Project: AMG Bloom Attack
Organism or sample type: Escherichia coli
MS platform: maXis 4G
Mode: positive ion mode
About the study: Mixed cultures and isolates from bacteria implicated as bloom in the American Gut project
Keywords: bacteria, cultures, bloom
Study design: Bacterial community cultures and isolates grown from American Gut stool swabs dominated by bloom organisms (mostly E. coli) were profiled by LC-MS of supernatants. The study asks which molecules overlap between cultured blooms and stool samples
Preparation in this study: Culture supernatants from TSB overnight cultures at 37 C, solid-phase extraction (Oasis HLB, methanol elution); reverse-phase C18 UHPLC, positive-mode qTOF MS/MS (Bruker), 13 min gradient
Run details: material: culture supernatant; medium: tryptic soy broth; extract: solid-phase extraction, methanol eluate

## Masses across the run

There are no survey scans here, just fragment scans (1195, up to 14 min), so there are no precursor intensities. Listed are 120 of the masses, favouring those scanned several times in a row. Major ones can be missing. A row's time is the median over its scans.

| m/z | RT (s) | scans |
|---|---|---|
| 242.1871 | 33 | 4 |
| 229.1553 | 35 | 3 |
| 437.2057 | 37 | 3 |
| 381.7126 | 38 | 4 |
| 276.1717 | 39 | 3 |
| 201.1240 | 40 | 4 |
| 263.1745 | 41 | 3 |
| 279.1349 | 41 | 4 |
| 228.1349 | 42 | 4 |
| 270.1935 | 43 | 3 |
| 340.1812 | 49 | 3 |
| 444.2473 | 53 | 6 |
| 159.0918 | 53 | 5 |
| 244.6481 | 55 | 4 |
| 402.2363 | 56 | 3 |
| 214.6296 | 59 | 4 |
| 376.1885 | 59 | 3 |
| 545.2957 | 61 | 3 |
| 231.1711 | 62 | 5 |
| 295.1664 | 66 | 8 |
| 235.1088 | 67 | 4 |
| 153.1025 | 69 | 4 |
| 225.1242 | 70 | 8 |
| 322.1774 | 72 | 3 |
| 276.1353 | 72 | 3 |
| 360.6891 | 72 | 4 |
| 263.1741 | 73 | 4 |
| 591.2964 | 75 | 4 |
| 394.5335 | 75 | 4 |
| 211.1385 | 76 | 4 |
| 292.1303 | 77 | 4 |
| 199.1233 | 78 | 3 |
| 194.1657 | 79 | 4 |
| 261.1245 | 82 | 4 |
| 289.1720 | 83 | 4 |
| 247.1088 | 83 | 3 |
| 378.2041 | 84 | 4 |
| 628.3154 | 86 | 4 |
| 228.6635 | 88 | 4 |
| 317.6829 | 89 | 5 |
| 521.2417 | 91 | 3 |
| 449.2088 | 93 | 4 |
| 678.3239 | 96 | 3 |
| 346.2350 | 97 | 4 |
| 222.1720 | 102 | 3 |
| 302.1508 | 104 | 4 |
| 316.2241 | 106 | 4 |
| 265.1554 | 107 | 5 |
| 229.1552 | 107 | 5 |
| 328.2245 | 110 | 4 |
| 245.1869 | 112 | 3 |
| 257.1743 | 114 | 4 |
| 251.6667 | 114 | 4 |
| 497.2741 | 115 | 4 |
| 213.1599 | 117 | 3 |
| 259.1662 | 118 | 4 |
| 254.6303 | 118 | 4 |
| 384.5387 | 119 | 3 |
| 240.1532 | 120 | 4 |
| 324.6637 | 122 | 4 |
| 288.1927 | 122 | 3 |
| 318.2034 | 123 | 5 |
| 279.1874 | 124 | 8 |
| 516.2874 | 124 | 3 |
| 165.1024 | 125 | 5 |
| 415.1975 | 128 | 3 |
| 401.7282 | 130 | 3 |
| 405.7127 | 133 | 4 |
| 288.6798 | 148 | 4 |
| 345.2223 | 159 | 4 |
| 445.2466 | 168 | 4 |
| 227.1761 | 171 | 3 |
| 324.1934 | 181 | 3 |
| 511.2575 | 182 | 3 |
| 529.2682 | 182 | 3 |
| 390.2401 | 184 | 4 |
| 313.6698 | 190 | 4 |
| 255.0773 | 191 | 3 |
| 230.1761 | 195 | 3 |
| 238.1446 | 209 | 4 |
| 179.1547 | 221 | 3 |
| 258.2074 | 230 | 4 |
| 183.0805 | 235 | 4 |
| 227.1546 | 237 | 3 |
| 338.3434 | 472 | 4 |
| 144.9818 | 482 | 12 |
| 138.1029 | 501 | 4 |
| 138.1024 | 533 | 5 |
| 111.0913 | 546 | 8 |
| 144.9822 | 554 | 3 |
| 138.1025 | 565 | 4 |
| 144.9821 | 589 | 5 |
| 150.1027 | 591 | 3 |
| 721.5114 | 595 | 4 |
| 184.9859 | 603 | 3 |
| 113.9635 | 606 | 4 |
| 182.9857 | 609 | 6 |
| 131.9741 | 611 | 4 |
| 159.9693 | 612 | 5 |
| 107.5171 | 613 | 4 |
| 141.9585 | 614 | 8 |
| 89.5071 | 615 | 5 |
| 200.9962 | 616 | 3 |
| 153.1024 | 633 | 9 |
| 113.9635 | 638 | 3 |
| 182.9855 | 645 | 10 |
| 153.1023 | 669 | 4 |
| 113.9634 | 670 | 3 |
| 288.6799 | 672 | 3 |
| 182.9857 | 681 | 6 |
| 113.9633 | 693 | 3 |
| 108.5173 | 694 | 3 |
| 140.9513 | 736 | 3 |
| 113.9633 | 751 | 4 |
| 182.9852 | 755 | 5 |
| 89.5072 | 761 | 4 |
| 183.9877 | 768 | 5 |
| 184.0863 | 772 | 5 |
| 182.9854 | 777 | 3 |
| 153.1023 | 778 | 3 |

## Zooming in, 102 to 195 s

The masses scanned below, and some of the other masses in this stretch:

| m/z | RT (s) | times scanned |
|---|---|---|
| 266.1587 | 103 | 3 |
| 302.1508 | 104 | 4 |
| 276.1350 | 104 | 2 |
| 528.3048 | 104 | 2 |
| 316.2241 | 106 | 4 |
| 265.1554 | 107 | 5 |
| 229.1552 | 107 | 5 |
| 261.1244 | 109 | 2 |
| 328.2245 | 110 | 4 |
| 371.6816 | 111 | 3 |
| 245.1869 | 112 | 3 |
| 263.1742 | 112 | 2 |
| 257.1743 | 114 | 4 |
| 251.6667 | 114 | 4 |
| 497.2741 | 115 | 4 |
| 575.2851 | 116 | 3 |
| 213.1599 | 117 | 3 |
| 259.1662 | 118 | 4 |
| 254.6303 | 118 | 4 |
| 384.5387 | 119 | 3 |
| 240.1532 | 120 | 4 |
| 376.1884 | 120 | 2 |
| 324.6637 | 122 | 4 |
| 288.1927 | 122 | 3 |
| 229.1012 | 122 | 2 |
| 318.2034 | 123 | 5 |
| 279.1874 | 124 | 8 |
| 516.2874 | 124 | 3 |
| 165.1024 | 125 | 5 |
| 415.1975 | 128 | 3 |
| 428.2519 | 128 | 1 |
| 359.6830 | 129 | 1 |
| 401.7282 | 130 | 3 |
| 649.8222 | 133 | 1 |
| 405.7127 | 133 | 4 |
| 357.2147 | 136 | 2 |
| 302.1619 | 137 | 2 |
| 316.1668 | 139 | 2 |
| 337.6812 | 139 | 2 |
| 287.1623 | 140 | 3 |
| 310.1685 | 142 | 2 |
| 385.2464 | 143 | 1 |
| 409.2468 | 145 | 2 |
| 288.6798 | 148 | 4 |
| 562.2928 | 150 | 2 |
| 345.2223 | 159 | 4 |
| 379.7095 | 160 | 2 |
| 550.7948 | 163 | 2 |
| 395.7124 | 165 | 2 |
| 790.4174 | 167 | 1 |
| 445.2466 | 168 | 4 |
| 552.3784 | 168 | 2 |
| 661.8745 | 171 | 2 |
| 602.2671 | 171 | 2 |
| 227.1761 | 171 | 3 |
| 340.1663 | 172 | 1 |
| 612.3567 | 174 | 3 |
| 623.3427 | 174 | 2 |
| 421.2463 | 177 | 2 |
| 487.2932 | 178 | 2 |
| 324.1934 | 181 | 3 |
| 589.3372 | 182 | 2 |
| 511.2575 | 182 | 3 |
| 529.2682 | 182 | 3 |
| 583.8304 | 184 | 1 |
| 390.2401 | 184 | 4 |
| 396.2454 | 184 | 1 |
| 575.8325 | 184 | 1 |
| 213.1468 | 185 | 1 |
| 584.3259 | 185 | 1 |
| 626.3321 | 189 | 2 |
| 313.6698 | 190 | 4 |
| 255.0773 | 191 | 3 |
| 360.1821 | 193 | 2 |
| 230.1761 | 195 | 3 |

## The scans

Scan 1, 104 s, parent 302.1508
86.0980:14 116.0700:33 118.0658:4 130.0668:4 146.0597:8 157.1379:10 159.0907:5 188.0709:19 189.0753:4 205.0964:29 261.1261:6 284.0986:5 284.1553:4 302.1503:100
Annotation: The ion is C16H20N3O3+. Estimated probability 0.99.
Annotated peaks:
  302.1503 C16H20N3O3+ (precursor)
  205.0964 C11H13N2O2+ (loss of C5H7NO)
  188.0709 C11H10NO2+ (loss of C5H10N2O)
  159.0907 C10H11N2+ (loss of C6H9NO3)
  146.0597 C9H8NO+ (loss of C7H12N2O2)
  130.0668 C9H8N+ (loss of C7H12N2O3)
  118.0658 C8H8N+ (loss of C8H12N2O3)
  116.0700 C5H10NO2+ (loss of C11H10N2O)
  86.0980 C5H12N+

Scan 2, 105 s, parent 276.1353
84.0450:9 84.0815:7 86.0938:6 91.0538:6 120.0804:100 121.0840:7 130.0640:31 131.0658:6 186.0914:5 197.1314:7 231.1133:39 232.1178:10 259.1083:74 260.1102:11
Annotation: The ion is C14H18N3O3+. Estimated probability 1.00.
Annotated peaks:
  259.1083 C14H15N2O3+ (loss of NH3)
  231.1133 C13H15N2O2+ (loss of CH3NO)
  186.0914 C12H12NO+ (loss of C2H6N2O2)
  130.0640 C9H8N+ (loss of C5H10N2O3)
  120.0804 C8H10N+ (loss of C6H8N2O3)
  91.0538 C7H7+ (loss of C7H11N3O3)
  84.0815 C5H10N+ (loss of C9H8N2O3)
  84.0450 C4H6NO+ (loss of C10H12N2O2)

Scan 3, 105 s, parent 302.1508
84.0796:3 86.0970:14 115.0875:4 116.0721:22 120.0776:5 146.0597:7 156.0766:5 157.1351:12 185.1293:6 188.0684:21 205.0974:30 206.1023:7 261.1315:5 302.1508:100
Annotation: C16H20N3O3+; most likely C16H19N3O3 as [M+H]+. No structure assigned. Estimated probability 0.91.
Annotated peaks:
  302.1508 C16H20N3O3+ (precursor)
  205.0974 C11H13N2O2+ (loss of C5H7NO)
  156.0766 C6H10N3O2+ (loss of C10H10O)
  146.0597 C9H8NO+ (loss of C7H12N2O2)
  120.0776 C3H10N3O2+ (loss of C13H10O)
  116.0721 C5H10NO2+ (loss of C11H10N2O)
  115.0875 C5H11N2O+ (loss of C11H9NO2)
  86.0970 C5H12N+
  84.0796 C5H10N+
Structure candidates for C16H19N3O3 [M+H]+, most likely first:
  prolyltryptophan, O=C(O)C(Cc1c[nH]c2ccccc12)NC(=O)C1CCCN1 41%
  none of these 59%

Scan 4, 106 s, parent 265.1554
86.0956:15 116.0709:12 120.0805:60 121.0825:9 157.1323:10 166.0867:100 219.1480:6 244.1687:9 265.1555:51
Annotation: The ion is C14H21N2O3+. Estimated probability 1.00.
Annotated peaks:
  265.1555 C14H21N2O3+ (precursor)
  219.1480 C13H19N2O+ (loss of CH2O2)
  166.0867 C9H12NO2+ (loss of C5H9NO)
  157.1323 C8H17N2O+ (loss of C6H4O2)
  120.0805 C8H10N+ (loss of C6H11NO3)
  116.0709 C5H10NO2+ (loss of C9H11NO)
  86.0956 C5H12N+ (loss of C9H9NO3)

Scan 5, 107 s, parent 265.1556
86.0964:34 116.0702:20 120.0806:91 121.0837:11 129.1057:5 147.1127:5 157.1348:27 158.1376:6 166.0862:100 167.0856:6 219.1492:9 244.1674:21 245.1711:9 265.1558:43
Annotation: C14H21N2O3+; most likely C14H20N2O3 as [M+H]+. No structure assigned. Estimated probability 0.96.
Annotated peaks:
  265.1558 C14H21N2O3+ (precursor)
  219.1492 C13H19N2O+ (loss of CH2O2)
  167.0856 C13H11+
  166.0862 C9H12NO2+ (loss of C5H9NO)
  157.1348 C8H17N2O+ (loss of C6H4O2)
  147.1127 C6H15N2O2+ (loss of C8H6O)
  120.0806 C8H10N+ (loss of C6H11NO3)
  116.0702 C5H10NO2+ (loss of C9H11NO)
  86.0964 C5H12N+ (loss of C9H9NO3)

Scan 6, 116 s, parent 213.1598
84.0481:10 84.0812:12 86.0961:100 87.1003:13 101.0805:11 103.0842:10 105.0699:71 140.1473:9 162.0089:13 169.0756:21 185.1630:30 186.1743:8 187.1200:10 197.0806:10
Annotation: The ion is C11H21N2O2+. Estimated probability 0.97. Likely class: Carboxylic acids and derivatives.
Annotated peaks:
  185.1630 C10H21N2O+ (loss of CO)
  105.0699 C8H9+
  86.0961 C5H12N+ (loss of C6H9NO2)
  84.0812 C5H10N+ (loss of C6H11NO2)

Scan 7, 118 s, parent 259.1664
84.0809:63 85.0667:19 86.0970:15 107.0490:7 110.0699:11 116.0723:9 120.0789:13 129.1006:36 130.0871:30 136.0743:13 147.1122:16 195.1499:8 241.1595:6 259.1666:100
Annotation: C12H23N2O4+; most likely C12H22N2O4 as [M+H]+. No structure assigned. Estimated probability 0.94.
Annotated peaks:
  259.1666 C12H23N2O4+ (precursor)
  195.1499 C11H19N2O+ (loss of CH2O2 + H2O)
  147.1122 C6H15N2O2+ (loss of C6H8O2)
  136.0743 C8H10NO+
  130.0871 C6H12NO2+ (loss of C6H11NO2)
  129.1006 C6H13N2O+ (loss of C6H10O3)
  107.0490 C7H7O+
  86.0970 C5H12N+ (loss of C7H11NO4)
  84.0809 C5H10N+ (loss of C7H13NO4)

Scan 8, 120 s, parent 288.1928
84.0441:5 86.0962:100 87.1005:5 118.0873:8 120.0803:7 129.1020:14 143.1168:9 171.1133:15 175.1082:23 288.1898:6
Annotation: C13H26N3O4+; most likely C13H25N3O4 as [M+H]+. No structure assigned. Estimated probability 1.00.
Annotated peaks:
  288.1898 C13H26N3O4+ (precursor)
  175.1082 C7H15N2O3+ (loss of C6H11NO)
  171.1133 C8H15N2O2+ (loss of C5H11NO2)
  143.1168 C7H15N2O+ (loss of C6H11NO3)
  129.1020 C6H13N2O+ (loss of C7H13NO3)
  120.0803 C8H10N+
  118.0873 C5H12NO2+ (loss of C8H14N2O2)
  86.0962 C5H12N+
  84.0441 C4H6NO+
Structure candidates for C13H25N3O4 [M+H]+, most likely first:
  Leu-Gly-Val, CC(C)CC(N)C(=O)NCC(=O)NC(C(=O)O)C(C)C 28%
  Ile-Gly-Val, CCC(C)C(N)C(=O)NCC(=O)NC(C(=O)O)C(C)C 17%
  none of these 55%

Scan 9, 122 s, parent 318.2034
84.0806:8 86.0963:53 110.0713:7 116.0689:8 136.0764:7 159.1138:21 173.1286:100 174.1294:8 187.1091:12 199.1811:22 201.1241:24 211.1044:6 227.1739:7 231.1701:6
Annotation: C14H28N3O5+; most likely C14H27N3O5 as [M+H]+. No structure assigned. Estimated probability 0.96.
Annotated peaks:
  231.1701 C11H23N2O3+ (loss of C3H5NO2)
  227.1739 C12H23N2O2+ (loss of C2H5NO3)
  201.1241 C9H17N2O3+ (loss of C5H11NO2)
  199.1811 C11H23N2O+ (loss of C3H5NO4)
  187.1091 C8H15N2O3+ (loss of C6H13NO2)
  173.1286 C8H17N2O2+ (loss of C6H11NO3)
  159.1138 C7H15N2O2+ (loss of C7H13NO3)
  136.0764 C8H10NO+
  116.0689 C5H10NO2+
  110.0713 C5H8N3+
  86.0963 C5H12N+
  84.0806 C5H10N+
Structure candidates for C14H27N3O5 [M+H]+, most likely first:
  Ser-Leu-Val, CC(C)CC(NC(=O)C(N)CO)C(=O)NC(C(=O)O)C(C)C 19%
  Ser-Ile-Val, CCC(C)C(NC(=O)C(N)CO)C(=O)NC(C(=O)O)C(C)C 11%
  none of these 70%

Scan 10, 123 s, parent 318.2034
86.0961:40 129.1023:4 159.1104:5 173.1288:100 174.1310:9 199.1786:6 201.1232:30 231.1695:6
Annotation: C14H28N3O5+; most likely C14H27N3O5 as [M+H]+. No structure assigned. Estimated probability 0.99.
Annotated peaks:
  231.1695 C11H23N2O3+ (loss of C3H5NO2)
  201.1232 C9H17N2O3+ (loss of C5H11NO2)
  199.1786 C11H23N2O+ (loss of C3H5NO4)
  173.1288 C8H17N2O2+ (loss of C6H11NO3)
  129.1023 C6H13N2O+ (loss of C8H15NO4)
  86.0961 C5H12N+
Structure candidates for C14H27N3O5 [M+H]+, most likely first:
  Ser-Leu-Val, CC(C)CC(NC(=O)C(N)CO)C(=O)NC(C(=O)O)C(C)C 19%
  Ser-Ile-Val, CCC(C)C(NC(=O)C(N)CO)C(=O)NC(C(=O)O)C(C)C 11%
  none of these 70%

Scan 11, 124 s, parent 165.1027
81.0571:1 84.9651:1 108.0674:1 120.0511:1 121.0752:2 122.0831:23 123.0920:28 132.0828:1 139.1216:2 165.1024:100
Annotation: C9H13N2O+; most likely C9H12N2O as [M+H]+. No structure assigned. Estimated probability 0.97.
Annotated peaks:
  165.1024 C9H13N2O+ (precursor)
  123.0920 C7H11N2+ (loss of C2H2O)
  121.0752 C7H9N2+ (loss of C2H4O)

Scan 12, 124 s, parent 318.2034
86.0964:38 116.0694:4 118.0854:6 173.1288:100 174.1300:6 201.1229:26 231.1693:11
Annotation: C14H28N3O5+; most likely C14H27N3O5 as [M+H]+. No structure assigned. Estimated probability 0.98.
Annotated peaks:
  231.1693 C11H23N2O3+ (loss of C3H5NO2)
  201.1229 C9H17N2O3+ (loss of C5H11NO2)
  173.1288 C8H17N2O2+ (loss of C6H11NO3)
  118.0854 C5H12NO2+
  116.0694 C5H10NO2+
  86.0964 C5H12N+
Structure candidates for C14H27N3O5 [M+H]+, most likely first:
  Ser-Leu-Val, CC(C)CC(NC(=O)C(N)CO)C(=O)NC(C(=O)O)C(C)C 19%
  Ser-Ile-Val, CCC(C)C(NC(=O)C(N)CO)C(=O)NC(C(=O)O)C(C)C 11%
  none of these 70%

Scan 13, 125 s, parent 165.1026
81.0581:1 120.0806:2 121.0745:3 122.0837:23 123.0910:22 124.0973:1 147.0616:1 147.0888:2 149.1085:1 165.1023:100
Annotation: C9H13N2O+; most likely C9H12N2O as [M+H]+. No structure assigned. Estimated probability 0.99.
Annotated peaks:
  165.1023 C9H13N2O+ (precursor)
  123.0910 C7H11N2+ (loss of C2H2O)
  121.0745 C7H9N2+ (loss of C2H4O)
  120.0806 C8H10N+ (loss of CH3NO)

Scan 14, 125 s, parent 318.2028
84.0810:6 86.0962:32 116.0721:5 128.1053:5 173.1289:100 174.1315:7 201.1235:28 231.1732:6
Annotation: C14H28N3O5+; most likely C14H27N3O5 as [M+H]+. No structure assigned. Estimated probability 0.99. Likely class: Carboxylic acids and derivatives.
Annotated peaks:
  201.1235 C9H17N2O3+ (loss of C5H11NO2)
  173.1289 C8H17N2O2+ (loss of C6H11NO3)
  128.1053 C7H14NO+ (loss of C7H14N2O4)
  116.0721 C5H10NO2+
  86.0962 C5H12N+
  84.0810 C5H10N+
Structure candidates for C14H27N3O5 [M+H]+, most likely first:
  Ser-Leu-Val, CC(C)CC(NC(=O)C(N)CO)C(=O)NC(C(=O)O)C(C)C 19%
  Ser-Ile-Val, CCC(C)C(NC(=O)C(N)CO)C(=O)NC(C(=O)O)C(C)C 11%
  none of these 70%

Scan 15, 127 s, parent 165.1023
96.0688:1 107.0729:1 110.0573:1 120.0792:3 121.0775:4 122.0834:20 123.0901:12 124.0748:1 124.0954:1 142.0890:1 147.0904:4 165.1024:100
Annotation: C9H13N2O+; most likely C9H12N2O as [M+H]+. No structure assigned. Estimated probability 0.99.
Annotated peaks:
  165.1024 C9H13N2O+ (precursor)
  147.0904 C9H11N2+ (loss of H2O)
  124.0748 C7H10NO+ (loss of C2H3N)
  123.0901 C7H11N2+ (loss of C2H2O)
  121.0775 C7H9N2+ (loss of C2H4O)
  120.0792 C8H10N+ (loss of CH3NO)

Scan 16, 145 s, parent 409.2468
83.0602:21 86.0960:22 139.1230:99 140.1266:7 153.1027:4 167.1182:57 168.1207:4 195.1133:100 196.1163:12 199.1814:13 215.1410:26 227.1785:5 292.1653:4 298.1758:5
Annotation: C20H33N4O5+; most likely C20H32N4O5 as [M+H]+. No structure assigned. Estimated probability 0.98.
Annotated peaks:
  298.1758 C14H24N3O4+ (loss of C6H9NO)
  292.1653 C15H22N3O3+ (loss of C5H11NO2)
  227.1785 C17H23+ (loss of C3H10N4O5)
  199.1814 C11H23N2O+
  195.1133 C10H15N2O2+
  167.1182 C9H15N2O+
  153.1027 C8H13N2O+
  139.1230 C8H15N2+
  86.0960 C5H12N+
  83.0602 C4H7N2+
Structure candidates for C20H32N4O5 [M+H]+, most likely first:
  CC(C)C(NC(=O)C1CCCN1C(=O)C1CCCN1C(=O)C1CCCN1)C(=O)O (in silico) 7%
  CC(C)C(NC(=O)C1CCCN1C(=O)C1CCCN1)C(=O)N1CCCC1C(=O)O (in silico) 5%
  none of these 88%

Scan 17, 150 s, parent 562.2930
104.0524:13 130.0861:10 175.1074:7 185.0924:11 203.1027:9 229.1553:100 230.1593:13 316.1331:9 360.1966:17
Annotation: C24H44N5O8S+; most likely C24H43N5O8S as [M+H]+. No structure assigned. Estimated probability 0.91.
Annotated peaks:
  316.1331 C13H22N3O4S+
  229.1553 C11H21N2O3+
  203.1027 C8H15N2O4+
  185.0924 C8H13N2O3+
  175.1074 C7H15N2O3+
  130.0861 C6H12NO2+
  104.0524 C4H10NS+

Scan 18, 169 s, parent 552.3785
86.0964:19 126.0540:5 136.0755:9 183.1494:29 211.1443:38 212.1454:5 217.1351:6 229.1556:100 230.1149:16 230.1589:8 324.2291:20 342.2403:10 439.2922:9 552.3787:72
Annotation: C28H50N5O6+; most likely C28H49N5O6 as [M+H]+. No structure assigned. Estimated probability 0.96.
Annotated peaks:
  552.3787 C28H50N5O6+ (precursor)
  324.2291 C17H30N3O3+
  229.1556 C11H21N2O3+
  217.1351 C13H17N2O+
  211.1443 C11H19N2O2+
  183.1494 C10H19N2O+
  136.0755 C8H10NO+
  126.0540 C6H8NO2+
  86.0964 C5H12N+
Structure candidates for C28H49N5O6 [M+H]+, most likely first:
  CC(C)CC(N)C(=O)N1CCCC1C(=O)NC(CC(C)C)C(=O)N1CCCC1C(=O)NC(CC(C)C)C(=O)O 33%
  CCC(C)C(N)C(=O)N1CCCC1C(=O)NC(C(=O)N1CCCC1C(=O)NC(C(=O)O)C(C)CC)C(C)CC (in silico) 10%
  none of these 57%

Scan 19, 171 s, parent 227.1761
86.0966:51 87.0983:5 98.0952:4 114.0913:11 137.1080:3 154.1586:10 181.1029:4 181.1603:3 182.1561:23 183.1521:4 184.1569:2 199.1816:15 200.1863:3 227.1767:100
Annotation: C12H23N2O2+; most likely C12H22N2O2 as [M+H]+. No structure assigned. Estimated probability 0.96. Likely class: Carboxylic acids and derivatives.
Annotated peaks:
  227.1767 C12H23N2O2+ (precursor)
  199.1816 C11H23N2O+ (loss of CO)
  154.1586 C10H20N+ (loss of C2H3NO2)
  137.1080 C8H13N2+ (loss of C4H10O2)
  114.0913 C6H12NO+ (loss of C6H11NO)
  98.0952 C6H12N+ (loss of C6H11NO2)
  86.0966 C5H12N+ (loss of C7H11NO2)
Structure candidates for C12H22N2O2 [M+H]+, most likely first:
  Cyclo(L-leucyl-leucyl), CC(C)CC1NC(=O)C(CC(C)C)NC1=O 51%
  Cyclo-(Leu-Ile), CCC(C)C1N=C(O)C(CC(C)C)N=C1O 4%
  none of these 45%

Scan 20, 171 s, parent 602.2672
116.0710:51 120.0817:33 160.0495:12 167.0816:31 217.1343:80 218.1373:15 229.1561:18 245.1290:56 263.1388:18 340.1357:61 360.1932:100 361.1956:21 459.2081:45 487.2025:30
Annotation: C29H40N5O7S+; most likely C29H39N5O7S as [M+H]+. No structure assigned. Estimated probability 0.99.
Annotated peaks:
  263.1388 C14H19N2O3+
  245.1290 C14H17N2O2+
  229.1561 C11H21N2O3+
  217.1343 C13H17N2O+
  167.0816 C8H11N2O2+
  160.0495 C8H6N3O+
  120.0817 C8H10N+
  116.0710 C5H10NO2+
Structure candidates for C29H39N5O7S [M+H]+, most likely first:
  CSCCC(NC(=O)C1CCC(=O)N1)C(=O)N1CCCC1C(=O)NC(Cc1ccccc1)C(=O)N1CCCC1C(=O)O (in silico) 21%
  none of these 79%

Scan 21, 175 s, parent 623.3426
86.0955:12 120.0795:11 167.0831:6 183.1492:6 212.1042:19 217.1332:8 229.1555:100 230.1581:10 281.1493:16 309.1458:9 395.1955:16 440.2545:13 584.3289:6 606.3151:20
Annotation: C29H47N6O9+; most likely C29H46N6O9 as [M+H]+. No structure assigned. Estimated probability 0.79.
Annotated peaks:
  606.3151 C29H44N5O9+ (loss of NH3)
  584.3289 C27H46N5O9+ (loss of C2HN)
  395.1955 C18H27N4O6+
  229.1555 C11H21N2O3+
  217.1332 C13H17N2O+
  183.1492 C10H19N2O+
  167.0831 C8H11N2O2+
  120.0795 C8H10N+
  86.0955 C5H12N+

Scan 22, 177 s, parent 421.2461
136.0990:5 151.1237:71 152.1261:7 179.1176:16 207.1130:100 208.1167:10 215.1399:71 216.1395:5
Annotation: C21H33N4O5+; most likely C21H32N4O5 as [M+H]+. No structure assigned. Estimated probability 0.84.
Annotated peaks:
  216.1395 C14H18NO+
  215.1399 C10H19N2O3+
  207.1130 C11H15N2O2+
  179.1176 C10H15N2O+
  151.1237 C9H15N2+

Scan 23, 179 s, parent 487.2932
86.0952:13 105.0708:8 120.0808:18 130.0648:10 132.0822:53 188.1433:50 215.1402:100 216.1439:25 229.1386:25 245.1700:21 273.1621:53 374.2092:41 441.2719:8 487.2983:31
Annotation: C26H39N4O5+; most likely C26H38N4O5 as [M+H]+. No structure assigned. Estimated probability 0.74.
Annotated peaks:
  273.1621 C16H21N2O2+
  215.1402 C10H19N2O3+
  188.1433 C13H18N+
  132.0822 C9H10N+
  130.0648 C9H8N+
  120.0808 C8H10N+
  105.0708 C8H9+
  86.0952 C5H12N+

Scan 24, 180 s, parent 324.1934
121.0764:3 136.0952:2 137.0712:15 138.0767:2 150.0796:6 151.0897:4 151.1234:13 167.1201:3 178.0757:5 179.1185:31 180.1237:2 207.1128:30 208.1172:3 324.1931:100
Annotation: C16H26N3O4+; most likely C16H25N3O4 as [M+H]+. No structure assigned. Estimated probability 0.99.
Annotated peaks:
  324.1931 C16H26N3O4+ (precursor)
  207.1128 C11H15N2O2+ (loss of C5H11NO2)
  179.1185 C10H15N2O+ (loss of C6H11NO3)
  151.1234 C9H15N2+ (loss of C7H11NO4)
  137.0712 C7H9N2O+ (loss of C9H17NO3)
  136.0952 C5H14NO3+ (loss of C11H12N2O)
  121.0764 C7H9N2+

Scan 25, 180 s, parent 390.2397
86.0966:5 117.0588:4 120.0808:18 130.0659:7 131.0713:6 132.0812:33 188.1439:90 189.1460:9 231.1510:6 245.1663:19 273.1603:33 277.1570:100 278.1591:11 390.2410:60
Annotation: Ion formula probably C21H32N3O4+. Estimated probability 0.78.
Annotated peaks:
  390.2410 C21H32N3O4+ (precursor)
  273.1603 C16H21N2O2+ (loss of C5H11NO2)
  245.1663 C15H21N2O+ (loss of C6H11NO3)
  231.1510 C14H19N2O+ (loss of C7H13NO3)
  188.1439 C13H18N+
  132.0812 C9H10N+
  131.0713 C6H11O3+
  130.0659 C9H8N+
  120.0808 C8H10N+
  86.0966 C5H12N+

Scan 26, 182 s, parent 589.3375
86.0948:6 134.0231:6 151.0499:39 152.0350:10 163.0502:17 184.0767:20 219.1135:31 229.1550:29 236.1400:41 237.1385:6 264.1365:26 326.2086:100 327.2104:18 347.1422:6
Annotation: C29H45N6O7+; most likely C29H44N6O7 as [M+H]+. No structure assigned. Estimated probability 0.94.
Annotated peaks:
  237.1385 C16H17N2+
  236.1400 C12H18N3O2+
  229.1550 C11H21N2O3+
  219.1135 C12H15N2O2+
  184.0767 C12H10NO+
  163.0502 C8H7N2O2+
  152.0350 C7H6NO3+
  151.0499 C7H7N2O2+
  134.0231 C7H4NO2+
  86.0948 C5H12N+

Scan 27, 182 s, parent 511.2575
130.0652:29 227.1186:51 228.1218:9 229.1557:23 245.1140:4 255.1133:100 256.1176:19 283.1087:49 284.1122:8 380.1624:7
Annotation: C27H35N4O6+; most likely C27H34N4O6 as [M+H]+. No structure assigned. Estimated probability 0.95.
Annotated peaks:
  283.1087 C16H15N2O3+
  255.1133 C15H15N2O2+
  245.1140 C10H17N2O5+
  229.1557 C11H21N2O3+
  227.1186 C14H15N2O+
  130.0652 C9H8N+

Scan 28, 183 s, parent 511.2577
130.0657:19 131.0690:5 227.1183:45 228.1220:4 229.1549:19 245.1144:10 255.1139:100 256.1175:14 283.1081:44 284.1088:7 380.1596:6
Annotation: C27H35N4O6+; most likely C27H34N4O6 as [M+H]+. No structure assigned. Estimated probability 0.95.
Annotated peaks:
  380.1596 C21H22N3O4+ (loss of C6H13NO2)
  283.1081 C16H15N2O3+
  255.1139 C15H15N2O2+
  245.1144 C10H17N2O5+
  229.1549 C11H21N2O3+
  227.1183 C14H15N2O+
  130.0657 C9H8N+

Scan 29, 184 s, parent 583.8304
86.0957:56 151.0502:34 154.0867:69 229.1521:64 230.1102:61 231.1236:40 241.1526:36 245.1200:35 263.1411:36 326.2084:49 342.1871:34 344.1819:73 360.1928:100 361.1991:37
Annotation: Low-mass fragments fit 86.0957 C5H12N+.

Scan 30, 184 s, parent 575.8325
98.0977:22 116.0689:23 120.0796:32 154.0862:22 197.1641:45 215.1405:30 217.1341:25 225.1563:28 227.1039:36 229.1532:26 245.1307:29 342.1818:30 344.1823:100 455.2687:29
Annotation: Low-mass fragments fit 98.0977 C6H12N+.

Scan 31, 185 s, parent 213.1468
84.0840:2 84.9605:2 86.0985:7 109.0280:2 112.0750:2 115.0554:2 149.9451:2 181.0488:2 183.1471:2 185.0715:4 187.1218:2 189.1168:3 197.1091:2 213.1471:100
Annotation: The ion is C10H22NaO3+. Another ion of the same compound would help confirm this.

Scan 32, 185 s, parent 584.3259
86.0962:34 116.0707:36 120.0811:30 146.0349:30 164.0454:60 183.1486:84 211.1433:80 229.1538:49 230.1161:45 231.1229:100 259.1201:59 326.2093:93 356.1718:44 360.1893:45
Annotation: Low-mass fragments fit 120.0811 C8H10N+, 116.0707 C5H10NO2+, 86.0962 C5H12N+.

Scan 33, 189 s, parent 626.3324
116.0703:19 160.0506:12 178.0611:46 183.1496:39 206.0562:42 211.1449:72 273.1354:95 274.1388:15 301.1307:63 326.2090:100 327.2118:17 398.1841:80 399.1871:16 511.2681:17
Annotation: C31H44N7O7+; most likely C31H43N7O7 as [M+H]+. No structure assigned. Estimated probability 0.96.
Annotated peaks:
  398.1841 C20H24N5O4+
  211.1449 C11H19N2O2+
  206.0562 C9H8N3O3+
  183.1496 C10H19N2O+
  178.0611 C8H8N3O2+
  160.0506 C8H6N3O+
  116.0703 C5H10NO2+

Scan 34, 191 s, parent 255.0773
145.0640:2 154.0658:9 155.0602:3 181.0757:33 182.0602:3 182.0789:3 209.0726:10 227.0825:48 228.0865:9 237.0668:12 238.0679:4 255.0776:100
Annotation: Level 3: related to the [M+H]+ ion of 11-Hydroxycanthin-6-one, O=c1cccc2c1c1cc[nH]c3ccc(=O)n2c31, with +H2O (+18.0106 Da). 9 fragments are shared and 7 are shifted. Ion formula C14H11N2O3+. The formula is firmer than the structure.
Annotated peaks:
  255.0776 C14H11N2O3+ (precursor)
  237.0668 C14H9N2O2+ (loss of H2O)
  227.0825 C13H11N2O2+ (loss of CO)
  209.0726 C13H9N2O+ (loss of CH2O2)
  182.0602 C12H8NO+ (loss of C2H3NO2)
  181.0757 C12H9N2+ (loss of C2H2O3)
  155.0602 C10H7N2+ (loss of C4H4O3)
  154.0658 C11H8N+ (loss of C3H3NO3)
  145.0640 C10H9O+ (loss of C4H2N2O2)

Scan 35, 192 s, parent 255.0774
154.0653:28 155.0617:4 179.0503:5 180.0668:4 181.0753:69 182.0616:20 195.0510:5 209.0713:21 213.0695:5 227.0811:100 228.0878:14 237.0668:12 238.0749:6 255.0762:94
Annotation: The ion is C14H11N2O3+. Estimated probability 1.00.
Annotated peaks:
  255.0762 C14H11N2O3+ (precursor)
  237.0668 C14H9N2O2+ (loss of H2O)
  227.0811 C13H11N2O2+ (loss of CO)
  209.0713 C13H9N2O+ (loss of CH2O2)
  182.0616 C12H8NO+ (loss of C2H3NO2)
  181.0753 C12H9N2+ (loss of C2H2O3)
  179.0503 C13H7O+ (loss of CH4N2O2)
  155.0617 C10H7N2+ (loss of C4H4O3)
  154.0653 C11H8N+ (loss of C3H3NO3)

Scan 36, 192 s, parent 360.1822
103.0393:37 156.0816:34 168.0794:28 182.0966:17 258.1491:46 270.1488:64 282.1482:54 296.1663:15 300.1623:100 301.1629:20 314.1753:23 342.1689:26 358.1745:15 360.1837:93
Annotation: C20H26NO5+; most likely C20H25NO5 as [M+H]+. No structure assigned. Estimated probability 0.95.
Annotated peaks:
  360.1837 C20H26NO5+ (precursor)
  342.1689 C20H24NO4+ (loss of H2O)
  314.1753 C19H24NO3+ (loss of CH2O2)
  300.1623 C18H22NO3+ (loss of C2H4O2)
  296.1663 C19H22NO2+ (loss of CH2O2 + H2O)
  282.1482 C18H20NO2+ (loss of C2H6O3)
  270.1488 C17H20NO2+ (loss of C3H6O3)
  258.1491 C16H20NO2+ (loss of C4H6O3)
  182.0966 C13H12N+ (loss of C7H14O5)
  168.0794 C12H10N+ (loss of C8H16O5)
  156.0816 C11H10N+
  103.0393 C4H7O3+

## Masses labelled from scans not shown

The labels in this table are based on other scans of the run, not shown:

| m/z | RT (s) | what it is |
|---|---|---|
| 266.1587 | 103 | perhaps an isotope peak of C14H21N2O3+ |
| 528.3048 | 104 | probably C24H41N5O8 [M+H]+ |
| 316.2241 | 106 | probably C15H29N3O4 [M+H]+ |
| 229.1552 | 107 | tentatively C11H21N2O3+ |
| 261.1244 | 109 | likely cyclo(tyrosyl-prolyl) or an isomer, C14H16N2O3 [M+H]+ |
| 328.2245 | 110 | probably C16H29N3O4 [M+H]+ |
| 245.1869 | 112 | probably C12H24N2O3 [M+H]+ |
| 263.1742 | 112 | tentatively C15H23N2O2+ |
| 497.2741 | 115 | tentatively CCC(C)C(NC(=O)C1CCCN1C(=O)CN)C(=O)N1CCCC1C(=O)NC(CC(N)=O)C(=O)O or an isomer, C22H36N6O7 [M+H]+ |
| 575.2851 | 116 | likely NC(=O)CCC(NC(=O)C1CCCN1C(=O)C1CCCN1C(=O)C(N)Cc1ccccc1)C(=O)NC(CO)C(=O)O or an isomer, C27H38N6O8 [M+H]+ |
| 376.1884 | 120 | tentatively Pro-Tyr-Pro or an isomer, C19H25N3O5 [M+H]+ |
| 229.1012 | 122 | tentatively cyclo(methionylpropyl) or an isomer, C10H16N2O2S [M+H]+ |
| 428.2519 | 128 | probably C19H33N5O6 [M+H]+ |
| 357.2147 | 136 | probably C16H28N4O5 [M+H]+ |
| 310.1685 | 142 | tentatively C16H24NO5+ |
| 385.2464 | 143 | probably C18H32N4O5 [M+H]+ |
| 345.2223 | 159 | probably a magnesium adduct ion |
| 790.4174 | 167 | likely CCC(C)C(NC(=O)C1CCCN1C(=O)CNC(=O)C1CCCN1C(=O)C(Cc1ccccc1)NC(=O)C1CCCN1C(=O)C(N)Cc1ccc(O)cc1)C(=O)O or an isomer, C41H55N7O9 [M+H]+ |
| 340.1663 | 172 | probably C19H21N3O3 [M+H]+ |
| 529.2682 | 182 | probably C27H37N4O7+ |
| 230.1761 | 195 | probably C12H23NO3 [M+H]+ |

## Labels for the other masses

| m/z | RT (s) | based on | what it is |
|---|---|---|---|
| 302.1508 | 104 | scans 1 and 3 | probably C16H19N3O3 [M+H]+ |
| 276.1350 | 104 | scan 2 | C14H18N3O3+ |
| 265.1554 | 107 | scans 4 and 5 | probably C14H20N2O3 [M+H]+ |
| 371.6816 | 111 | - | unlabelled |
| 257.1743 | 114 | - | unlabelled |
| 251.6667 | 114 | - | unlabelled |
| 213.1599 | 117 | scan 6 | C11H21N2O2+ |
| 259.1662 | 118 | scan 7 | probably C12H22N2O4 [M+H]+ |
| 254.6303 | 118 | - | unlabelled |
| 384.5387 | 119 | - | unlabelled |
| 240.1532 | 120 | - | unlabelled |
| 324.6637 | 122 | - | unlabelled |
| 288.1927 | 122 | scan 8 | probably C13H25N3O4 [M+H]+ |
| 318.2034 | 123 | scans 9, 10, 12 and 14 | probably C14H27N3O5 [M+H]+ |
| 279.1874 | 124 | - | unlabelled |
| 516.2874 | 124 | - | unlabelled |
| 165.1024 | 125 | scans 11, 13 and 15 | probably C9H12N2O [M+H]+ |
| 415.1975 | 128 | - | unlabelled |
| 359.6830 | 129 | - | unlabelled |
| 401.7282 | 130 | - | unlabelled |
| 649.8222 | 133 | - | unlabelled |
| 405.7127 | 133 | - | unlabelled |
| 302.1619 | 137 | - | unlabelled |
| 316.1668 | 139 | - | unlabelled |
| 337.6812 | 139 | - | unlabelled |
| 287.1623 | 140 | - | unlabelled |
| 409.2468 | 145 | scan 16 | probably C20H32N4O5 [M+H]+ |
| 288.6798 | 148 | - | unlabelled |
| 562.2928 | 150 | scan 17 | probably C24H43N5O8S [M+H]+ |
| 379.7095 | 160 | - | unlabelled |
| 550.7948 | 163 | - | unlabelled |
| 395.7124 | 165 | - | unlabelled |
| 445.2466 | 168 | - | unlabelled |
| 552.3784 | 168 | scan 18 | probably C28H49N5O6 [M+H]+ |
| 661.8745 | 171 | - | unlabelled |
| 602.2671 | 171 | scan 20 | probably C29H39N5O7S [M+H]+ |
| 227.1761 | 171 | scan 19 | probably C12H22N2O2 [M+H]+ |
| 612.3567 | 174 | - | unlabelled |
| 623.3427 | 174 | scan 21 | probably C29H46N6O9 [M+H]+ |
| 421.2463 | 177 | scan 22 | probably C21H32N4O5 [M+H]+ |
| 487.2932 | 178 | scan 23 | probably C26H38N4O5 [M+H]+ |
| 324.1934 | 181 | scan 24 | probably C16H25N3O4 [M+H]+ |
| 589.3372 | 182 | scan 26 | probably C29H44N6O7 [M+H]+ |
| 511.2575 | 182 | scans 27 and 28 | probably C27H34N4O6 [M+H]+ |
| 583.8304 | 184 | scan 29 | unlabelled |
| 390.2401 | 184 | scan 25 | tentatively C21H32N3O4+ |
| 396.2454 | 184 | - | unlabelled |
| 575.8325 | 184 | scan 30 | unlabelled |
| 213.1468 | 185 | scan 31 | probably C10H22NaO3+ |
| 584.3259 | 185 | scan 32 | unlabelled |
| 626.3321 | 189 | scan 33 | probably C31H43N7O7 [M+H]+ |
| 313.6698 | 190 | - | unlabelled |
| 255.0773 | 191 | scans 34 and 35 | C14H11N2O3+ |
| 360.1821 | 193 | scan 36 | probably C20H25NO5 [M+H]+ |